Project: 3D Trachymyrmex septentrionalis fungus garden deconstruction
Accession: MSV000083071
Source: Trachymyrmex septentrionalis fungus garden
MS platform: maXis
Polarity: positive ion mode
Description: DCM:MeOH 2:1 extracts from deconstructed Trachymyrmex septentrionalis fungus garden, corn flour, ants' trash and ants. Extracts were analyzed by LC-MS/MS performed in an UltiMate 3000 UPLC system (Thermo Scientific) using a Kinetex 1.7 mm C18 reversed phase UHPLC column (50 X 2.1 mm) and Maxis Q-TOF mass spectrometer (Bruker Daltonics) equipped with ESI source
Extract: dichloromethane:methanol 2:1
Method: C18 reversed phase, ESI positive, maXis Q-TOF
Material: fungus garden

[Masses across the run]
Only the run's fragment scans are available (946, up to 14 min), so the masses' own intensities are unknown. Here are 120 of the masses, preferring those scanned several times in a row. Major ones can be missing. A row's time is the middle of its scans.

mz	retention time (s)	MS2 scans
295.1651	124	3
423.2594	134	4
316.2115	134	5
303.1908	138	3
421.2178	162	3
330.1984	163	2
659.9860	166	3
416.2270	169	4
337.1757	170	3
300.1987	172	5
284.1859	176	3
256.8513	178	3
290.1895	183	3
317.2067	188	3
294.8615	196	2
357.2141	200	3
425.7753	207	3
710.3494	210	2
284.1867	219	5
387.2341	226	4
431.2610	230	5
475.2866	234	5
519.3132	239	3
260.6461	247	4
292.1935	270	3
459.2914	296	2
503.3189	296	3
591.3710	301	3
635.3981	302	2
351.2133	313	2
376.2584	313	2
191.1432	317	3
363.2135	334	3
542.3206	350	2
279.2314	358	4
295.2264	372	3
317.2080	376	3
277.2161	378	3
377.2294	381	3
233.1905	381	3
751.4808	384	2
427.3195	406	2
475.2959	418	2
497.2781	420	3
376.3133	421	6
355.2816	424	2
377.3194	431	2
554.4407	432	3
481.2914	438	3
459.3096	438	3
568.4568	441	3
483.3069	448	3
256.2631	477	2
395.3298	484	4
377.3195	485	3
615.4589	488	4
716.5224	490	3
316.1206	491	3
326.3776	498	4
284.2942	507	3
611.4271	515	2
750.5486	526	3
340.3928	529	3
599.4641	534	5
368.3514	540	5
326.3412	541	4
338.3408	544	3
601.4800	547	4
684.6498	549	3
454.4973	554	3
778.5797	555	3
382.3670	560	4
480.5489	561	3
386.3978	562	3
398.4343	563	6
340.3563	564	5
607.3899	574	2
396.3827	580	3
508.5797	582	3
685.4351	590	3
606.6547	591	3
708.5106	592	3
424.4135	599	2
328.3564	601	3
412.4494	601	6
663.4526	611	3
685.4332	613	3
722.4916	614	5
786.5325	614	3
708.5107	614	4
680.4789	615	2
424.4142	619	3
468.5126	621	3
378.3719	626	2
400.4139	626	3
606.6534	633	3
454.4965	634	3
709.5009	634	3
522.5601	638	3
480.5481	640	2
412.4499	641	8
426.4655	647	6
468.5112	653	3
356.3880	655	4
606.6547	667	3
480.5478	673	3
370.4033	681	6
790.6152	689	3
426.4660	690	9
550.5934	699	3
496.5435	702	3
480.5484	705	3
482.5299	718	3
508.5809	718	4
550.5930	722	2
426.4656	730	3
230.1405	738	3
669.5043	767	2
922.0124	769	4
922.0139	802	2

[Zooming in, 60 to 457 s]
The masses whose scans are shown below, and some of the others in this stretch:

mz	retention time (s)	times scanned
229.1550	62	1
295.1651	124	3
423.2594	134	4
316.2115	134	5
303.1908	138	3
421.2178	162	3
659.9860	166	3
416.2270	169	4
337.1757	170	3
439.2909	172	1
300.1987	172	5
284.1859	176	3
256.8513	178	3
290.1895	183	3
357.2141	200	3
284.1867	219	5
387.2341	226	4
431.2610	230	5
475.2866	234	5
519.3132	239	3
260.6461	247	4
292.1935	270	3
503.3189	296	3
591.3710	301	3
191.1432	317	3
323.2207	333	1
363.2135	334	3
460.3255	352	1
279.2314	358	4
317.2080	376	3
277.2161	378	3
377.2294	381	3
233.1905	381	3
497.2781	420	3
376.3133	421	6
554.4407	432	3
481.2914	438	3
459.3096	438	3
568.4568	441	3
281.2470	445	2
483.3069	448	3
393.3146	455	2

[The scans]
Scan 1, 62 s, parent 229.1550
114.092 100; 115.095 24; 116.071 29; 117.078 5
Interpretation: Likely formula C11H20N2O3 ([M+H]+, ion C11H21N2O3+). Confidence 0.97.

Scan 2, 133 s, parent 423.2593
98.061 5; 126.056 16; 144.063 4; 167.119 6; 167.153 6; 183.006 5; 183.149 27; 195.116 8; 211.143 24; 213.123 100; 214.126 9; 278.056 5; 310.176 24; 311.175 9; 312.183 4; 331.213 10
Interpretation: Peaks explained: 310.176 C15H24N3O4+, 213.123 C10H17N2O3+, 183.149 C10H19N2O+. Likely formula C21H34N4O5 ([M+H]+, ion C21H35N4O5+). Confidence 0.97.
Ranked candidates for C21H34N4O5 [M+H]+: CC(C)CC(N)C(=O)N1CCCC1C(=O)N1CCCC1C(=O)N1CCCC1C(=O)O (in silico) (0.10); CCC(C)C(N)C(=O)N1CCCC1C(=O)N1CCCC1C(=O)N1CCCC1C(=O)O (in silico) (0.09); something else (0.81)

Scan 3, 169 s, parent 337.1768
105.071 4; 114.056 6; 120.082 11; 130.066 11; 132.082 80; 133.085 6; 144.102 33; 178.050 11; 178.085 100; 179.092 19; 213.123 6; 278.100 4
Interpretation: Likely formula C17H24N2O5 ([M+H]+, ion C17H25N2O5+). Confidence 0.96.
Ranked candidates for C17H24N2O5 [M+H]+: CC(C)CC(NC(=O)C(Cc1ccccc1)NCC(=O)O)C(=O)O (0.49); CC(C)CC(NC(=O)CNC(Cc1ccccc1)C(=O)O)C(=O)O (in silico) (0.05); something else (0.46)

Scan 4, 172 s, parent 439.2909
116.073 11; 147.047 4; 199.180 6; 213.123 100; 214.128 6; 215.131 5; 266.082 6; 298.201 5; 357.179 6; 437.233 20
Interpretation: Likely formula C22H38N4O5 ([M+H]+, ion C22H39N4O5+). Confidence 0.94.
Ranked candidates for C22H38N4O5 [M+H]+: CCC(C)C(N)C(=O)NC(CC(C)C)C(=O)N1CCCC1C(=O)N1CCCC1C(=O)O (0.15); CCC(C)C(NC(=O)C(N)CC(C)C)C(=O)N1CCCC1C(=O)N1CCCC1C(=O)O (in silico) (0.06); CC(C)CC(N)C(=O)NC(CC(C)C)C(=O)N1CCCC1C(=O)N1CCCC1C(=O)O (in silico) (0.05); CCC(C)C(N)C(=O)NC(C(=O)N1CCCC1C(=O)N1CCCC1C(=O)O)C(C)CC (in silico) (0.04); something else (0.70)

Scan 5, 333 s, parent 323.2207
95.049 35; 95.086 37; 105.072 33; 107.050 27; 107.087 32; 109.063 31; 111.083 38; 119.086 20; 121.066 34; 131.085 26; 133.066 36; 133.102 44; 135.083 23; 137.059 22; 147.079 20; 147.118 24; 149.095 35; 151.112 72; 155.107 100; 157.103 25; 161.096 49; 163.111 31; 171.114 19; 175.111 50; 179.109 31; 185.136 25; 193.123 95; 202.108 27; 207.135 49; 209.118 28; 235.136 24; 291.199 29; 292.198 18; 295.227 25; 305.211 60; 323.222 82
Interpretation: Ion formula C19H31O4+; adduct and structure open. Confidence 1.00.

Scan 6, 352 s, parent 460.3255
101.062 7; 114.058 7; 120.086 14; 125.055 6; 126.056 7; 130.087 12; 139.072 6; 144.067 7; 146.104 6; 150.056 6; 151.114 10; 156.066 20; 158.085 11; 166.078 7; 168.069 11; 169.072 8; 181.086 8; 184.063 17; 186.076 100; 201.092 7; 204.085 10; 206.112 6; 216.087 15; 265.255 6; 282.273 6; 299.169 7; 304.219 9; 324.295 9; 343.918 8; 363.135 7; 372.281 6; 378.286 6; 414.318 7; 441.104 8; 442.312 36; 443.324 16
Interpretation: Assigned ions: 186.076 C8H12NO4+, 156.066 C7H10NO3+. Ion formula C24H46NO7+; adduct and structure open. Confidence 0.90.

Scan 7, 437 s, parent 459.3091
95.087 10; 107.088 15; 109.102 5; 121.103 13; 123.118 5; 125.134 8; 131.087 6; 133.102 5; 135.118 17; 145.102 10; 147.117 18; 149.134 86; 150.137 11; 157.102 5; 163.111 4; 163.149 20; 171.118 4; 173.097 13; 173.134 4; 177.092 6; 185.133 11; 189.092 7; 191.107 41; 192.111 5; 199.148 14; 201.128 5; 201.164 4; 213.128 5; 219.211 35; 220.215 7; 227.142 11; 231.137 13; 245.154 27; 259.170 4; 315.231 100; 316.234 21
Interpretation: Fragments: 315.231 C21H31O2+, 191.107 C12H15O2+. Likely formula C28H42O5 ([M+H]+, ion C28H43O5+). Confidence 0.91. Likely class: Prenol lipids.
Ranked candidates for C28H42O5 [M+H]+: Chaxine B, CC(C)C(C)C=CC(C)C1CCC2C(=CC(=O)OC3(C)CCC(O)CC3=O)C(=O)CCC21C (0.41); CC(C)C(C)C=CC(C)C1CCC2C(=CC(=O)OC3CCC(C)(O)C(=O)C3)C(=O)CCC21C (0.16); something else (0.43)

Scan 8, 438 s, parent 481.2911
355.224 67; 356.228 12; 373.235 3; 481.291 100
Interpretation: Elutes with scan 7, and together they fit one molecule, C28H42O5, as [M+H]+ there and [M+Na]+ here. So this ion is probably C28H42NaO5+.
Ranked candidates for C28H42O5 [M+Na]+: Chaxine B, CC(C)C(C)C=CC(C)C1CCC2C(=CC(=O)OC3(C)CCC(O)CC3=O)C(=O)CCC21C (0.29); CC(C)C(C)C=CC(C)C1CCC2C(=CC(=O)OC3CCC(C)(O)C(=O)C3)C(=O)CCC21C (0.04); something else (0.67)

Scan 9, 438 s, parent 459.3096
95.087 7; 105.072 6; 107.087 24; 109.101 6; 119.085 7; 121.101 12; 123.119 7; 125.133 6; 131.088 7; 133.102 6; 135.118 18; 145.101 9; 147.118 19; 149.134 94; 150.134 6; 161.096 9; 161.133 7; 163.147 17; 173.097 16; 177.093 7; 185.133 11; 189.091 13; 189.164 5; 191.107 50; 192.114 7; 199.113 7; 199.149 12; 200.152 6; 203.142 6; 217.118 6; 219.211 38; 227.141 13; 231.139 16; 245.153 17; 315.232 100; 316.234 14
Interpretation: Fragments: 315.232 C21H31O2+, 219.211 C16H27+, 191.107 C12H15O2+, 149.134 C11H17+. Likely formula C28H42O5 ([M+H]+, ion C28H43O5+). Confidence 0.84.
Ranked candidates for C28H42O5 [M+H]+: Chaxine B, CC(C)C(C)C=CC(C)C1CCC2C(=CC(=O)OC3(C)CCC(O)CC3=O)C(=O)CCC21C (0.19); something else (0.81)

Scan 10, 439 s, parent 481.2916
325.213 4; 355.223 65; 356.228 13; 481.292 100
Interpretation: Appears at about the same time as scan 7, and the two masses fit one molecule, C28H42O5, as [M+H]+ there and [M+Na]+ here. So this ion is probably C28H42NaO5+.

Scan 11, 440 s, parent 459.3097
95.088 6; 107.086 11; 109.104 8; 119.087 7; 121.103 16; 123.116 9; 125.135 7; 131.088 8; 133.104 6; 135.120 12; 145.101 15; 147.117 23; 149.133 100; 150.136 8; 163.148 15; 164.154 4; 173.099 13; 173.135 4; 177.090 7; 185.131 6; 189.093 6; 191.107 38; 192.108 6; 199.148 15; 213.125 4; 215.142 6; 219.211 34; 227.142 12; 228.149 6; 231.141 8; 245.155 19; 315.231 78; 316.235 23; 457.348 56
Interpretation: Likely formula C28H42O5 ([M+H]+, ion C28H43O5+). A better scan would help confirm this. Confidence 0.79.
Ranked candidates for C28H42O5 [M+H]+: Chaxine B, CC(C)C(C)C=CC(C)C1CCC2C(=CC(=O)OC3(C)CCC(O)CC3=O)C(=O)CCC21C (0.15); something else (0.85)

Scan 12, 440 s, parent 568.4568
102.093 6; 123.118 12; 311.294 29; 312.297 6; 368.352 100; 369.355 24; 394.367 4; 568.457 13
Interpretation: Peaks explained: 394.367 C25H48NO2+, 368.352 C23H46NO2+, 311.294 C20H39O2+. Likely formula C33H61NO6 ([M+H]+, ion C33H62NO6+). Confidence 0.85.
Ranked candidates for C33H61NO6 [M+H]+: CCCCCCCCCCCCCCCCCC(=O)OCCN1C(C)(C)CC(OC(=O)CCC(=O)O)CC1(C)C (in silico) (0.21); something else (0.79)

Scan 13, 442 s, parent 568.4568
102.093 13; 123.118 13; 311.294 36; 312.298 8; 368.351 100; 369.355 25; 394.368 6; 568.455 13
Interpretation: Assigned ions: 394.368 C25H48NO2+, 368.351 C23H46NO2+, 311.294 C20H39O2+, 123.118 C9H15+. Likely formula C33H61NO6 ([M+H]+, ion C33H62NO6+). Confidence 0.85.
Ranked candidates for C33H61NO6 [M+H]+: CCCCCCCCCCCCCCCCCC(=O)OCCN1C(C)(C)CC(OC(=O)CCC(=O)O)CC1(C)C (in silico) (0.21); something else (0.79)

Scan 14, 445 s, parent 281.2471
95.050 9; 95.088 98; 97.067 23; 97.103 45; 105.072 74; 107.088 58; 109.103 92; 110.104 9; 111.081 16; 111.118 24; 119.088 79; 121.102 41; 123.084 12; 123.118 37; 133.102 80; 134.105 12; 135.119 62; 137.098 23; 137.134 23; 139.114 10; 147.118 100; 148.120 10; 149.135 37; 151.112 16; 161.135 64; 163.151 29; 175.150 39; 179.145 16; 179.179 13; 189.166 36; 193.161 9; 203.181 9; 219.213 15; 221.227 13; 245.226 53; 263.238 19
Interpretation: Losses from the precursor: H2O to 263.238, 2 H2O to 245.226, C2H4O2 to 221.227. Ion formula C18H33O2+; adduct and structure open. This ion alone may not settle the call. Much of the strong signal is not assigned to this ion.

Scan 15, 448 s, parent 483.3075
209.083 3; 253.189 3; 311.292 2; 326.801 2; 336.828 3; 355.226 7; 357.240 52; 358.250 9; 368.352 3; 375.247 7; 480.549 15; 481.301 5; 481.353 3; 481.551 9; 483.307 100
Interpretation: Tentative composition C28H44NaO5+. Confidence 0.58.
Ranked candidates for C28H44O5 [M+Na]+: Chaxine D, CC(C)C(C)CCC(C)C1CCC2C(=CC(=O)OC3(C)CCC(O)CC3=O)C(=O)CCC21C (0.10); something else (0.90)

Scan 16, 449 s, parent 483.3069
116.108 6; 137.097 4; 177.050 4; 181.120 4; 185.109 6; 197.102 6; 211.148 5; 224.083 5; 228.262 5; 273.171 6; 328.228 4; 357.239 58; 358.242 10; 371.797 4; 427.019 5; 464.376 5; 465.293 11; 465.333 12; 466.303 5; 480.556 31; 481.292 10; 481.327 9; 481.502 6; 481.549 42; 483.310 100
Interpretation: Tentative composition C28H44NaO5+. A better scan would help confirm this.

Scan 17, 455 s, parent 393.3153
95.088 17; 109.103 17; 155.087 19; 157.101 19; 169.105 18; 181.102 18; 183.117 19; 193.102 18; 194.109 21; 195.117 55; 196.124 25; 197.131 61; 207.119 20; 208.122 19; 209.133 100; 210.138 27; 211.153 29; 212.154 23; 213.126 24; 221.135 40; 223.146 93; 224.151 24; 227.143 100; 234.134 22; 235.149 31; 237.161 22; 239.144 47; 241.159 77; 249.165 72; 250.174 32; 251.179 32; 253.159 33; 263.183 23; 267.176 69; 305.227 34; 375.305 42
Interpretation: Tentative composition C28H41O+. Confidence 0.80.

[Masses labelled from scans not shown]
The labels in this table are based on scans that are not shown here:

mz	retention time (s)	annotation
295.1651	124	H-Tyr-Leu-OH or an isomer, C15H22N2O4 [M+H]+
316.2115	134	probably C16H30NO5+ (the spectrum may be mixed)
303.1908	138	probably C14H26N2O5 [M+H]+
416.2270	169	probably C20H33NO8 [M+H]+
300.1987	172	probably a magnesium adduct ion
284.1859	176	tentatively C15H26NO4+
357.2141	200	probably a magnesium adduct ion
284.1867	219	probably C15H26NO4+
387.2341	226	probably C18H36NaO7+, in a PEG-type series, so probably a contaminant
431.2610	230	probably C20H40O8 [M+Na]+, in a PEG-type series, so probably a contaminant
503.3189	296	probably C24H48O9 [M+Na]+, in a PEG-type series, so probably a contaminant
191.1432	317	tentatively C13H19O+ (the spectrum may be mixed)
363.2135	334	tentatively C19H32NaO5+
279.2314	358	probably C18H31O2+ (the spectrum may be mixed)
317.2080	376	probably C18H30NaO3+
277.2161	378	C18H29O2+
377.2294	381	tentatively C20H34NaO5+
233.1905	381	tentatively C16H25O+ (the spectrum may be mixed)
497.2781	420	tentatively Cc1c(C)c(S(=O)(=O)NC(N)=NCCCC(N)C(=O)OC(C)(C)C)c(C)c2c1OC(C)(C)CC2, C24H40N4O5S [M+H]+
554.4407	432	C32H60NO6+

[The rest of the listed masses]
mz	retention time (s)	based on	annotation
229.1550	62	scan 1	probably C11H20N2O3 [M+H]+
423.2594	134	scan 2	probably C21H34N4O5 [M+H]+
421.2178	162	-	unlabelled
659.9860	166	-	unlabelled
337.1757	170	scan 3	probably C17H24N2O5 [M+H]+
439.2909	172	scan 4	probably C22H38N4O5 [M+H]+
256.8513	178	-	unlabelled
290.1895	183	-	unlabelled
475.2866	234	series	likely an ethoxylated polymer, in a series with steps of C2H4O
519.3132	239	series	likely an ethoxylated polymer, in a series with steps of C2H4O
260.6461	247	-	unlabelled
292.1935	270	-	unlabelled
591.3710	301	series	likely an ethoxylated polymer, in a series with steps of C2H4O
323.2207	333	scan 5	C19H31O4+
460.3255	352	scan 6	C24H46NO7+
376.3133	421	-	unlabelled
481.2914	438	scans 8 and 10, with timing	probably [M+Na]+ of the molecule that gives 459.3096 (C28H42O5)
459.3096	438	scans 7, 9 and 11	probably C28H42O5 [M+H]+
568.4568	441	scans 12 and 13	probably C33H61NO6 [M+H]+
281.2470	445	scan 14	probably C18H33O2+ (the spectrum may be mixed)
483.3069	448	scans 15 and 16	tentatively C28H44NaO5+
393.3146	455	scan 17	tentatively C28H41O+

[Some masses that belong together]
- At 438 s, 2 masses probably come from one molecule, C28H42O5: 459.3096 [M+H]+ and 481.2914 [M+Na]+.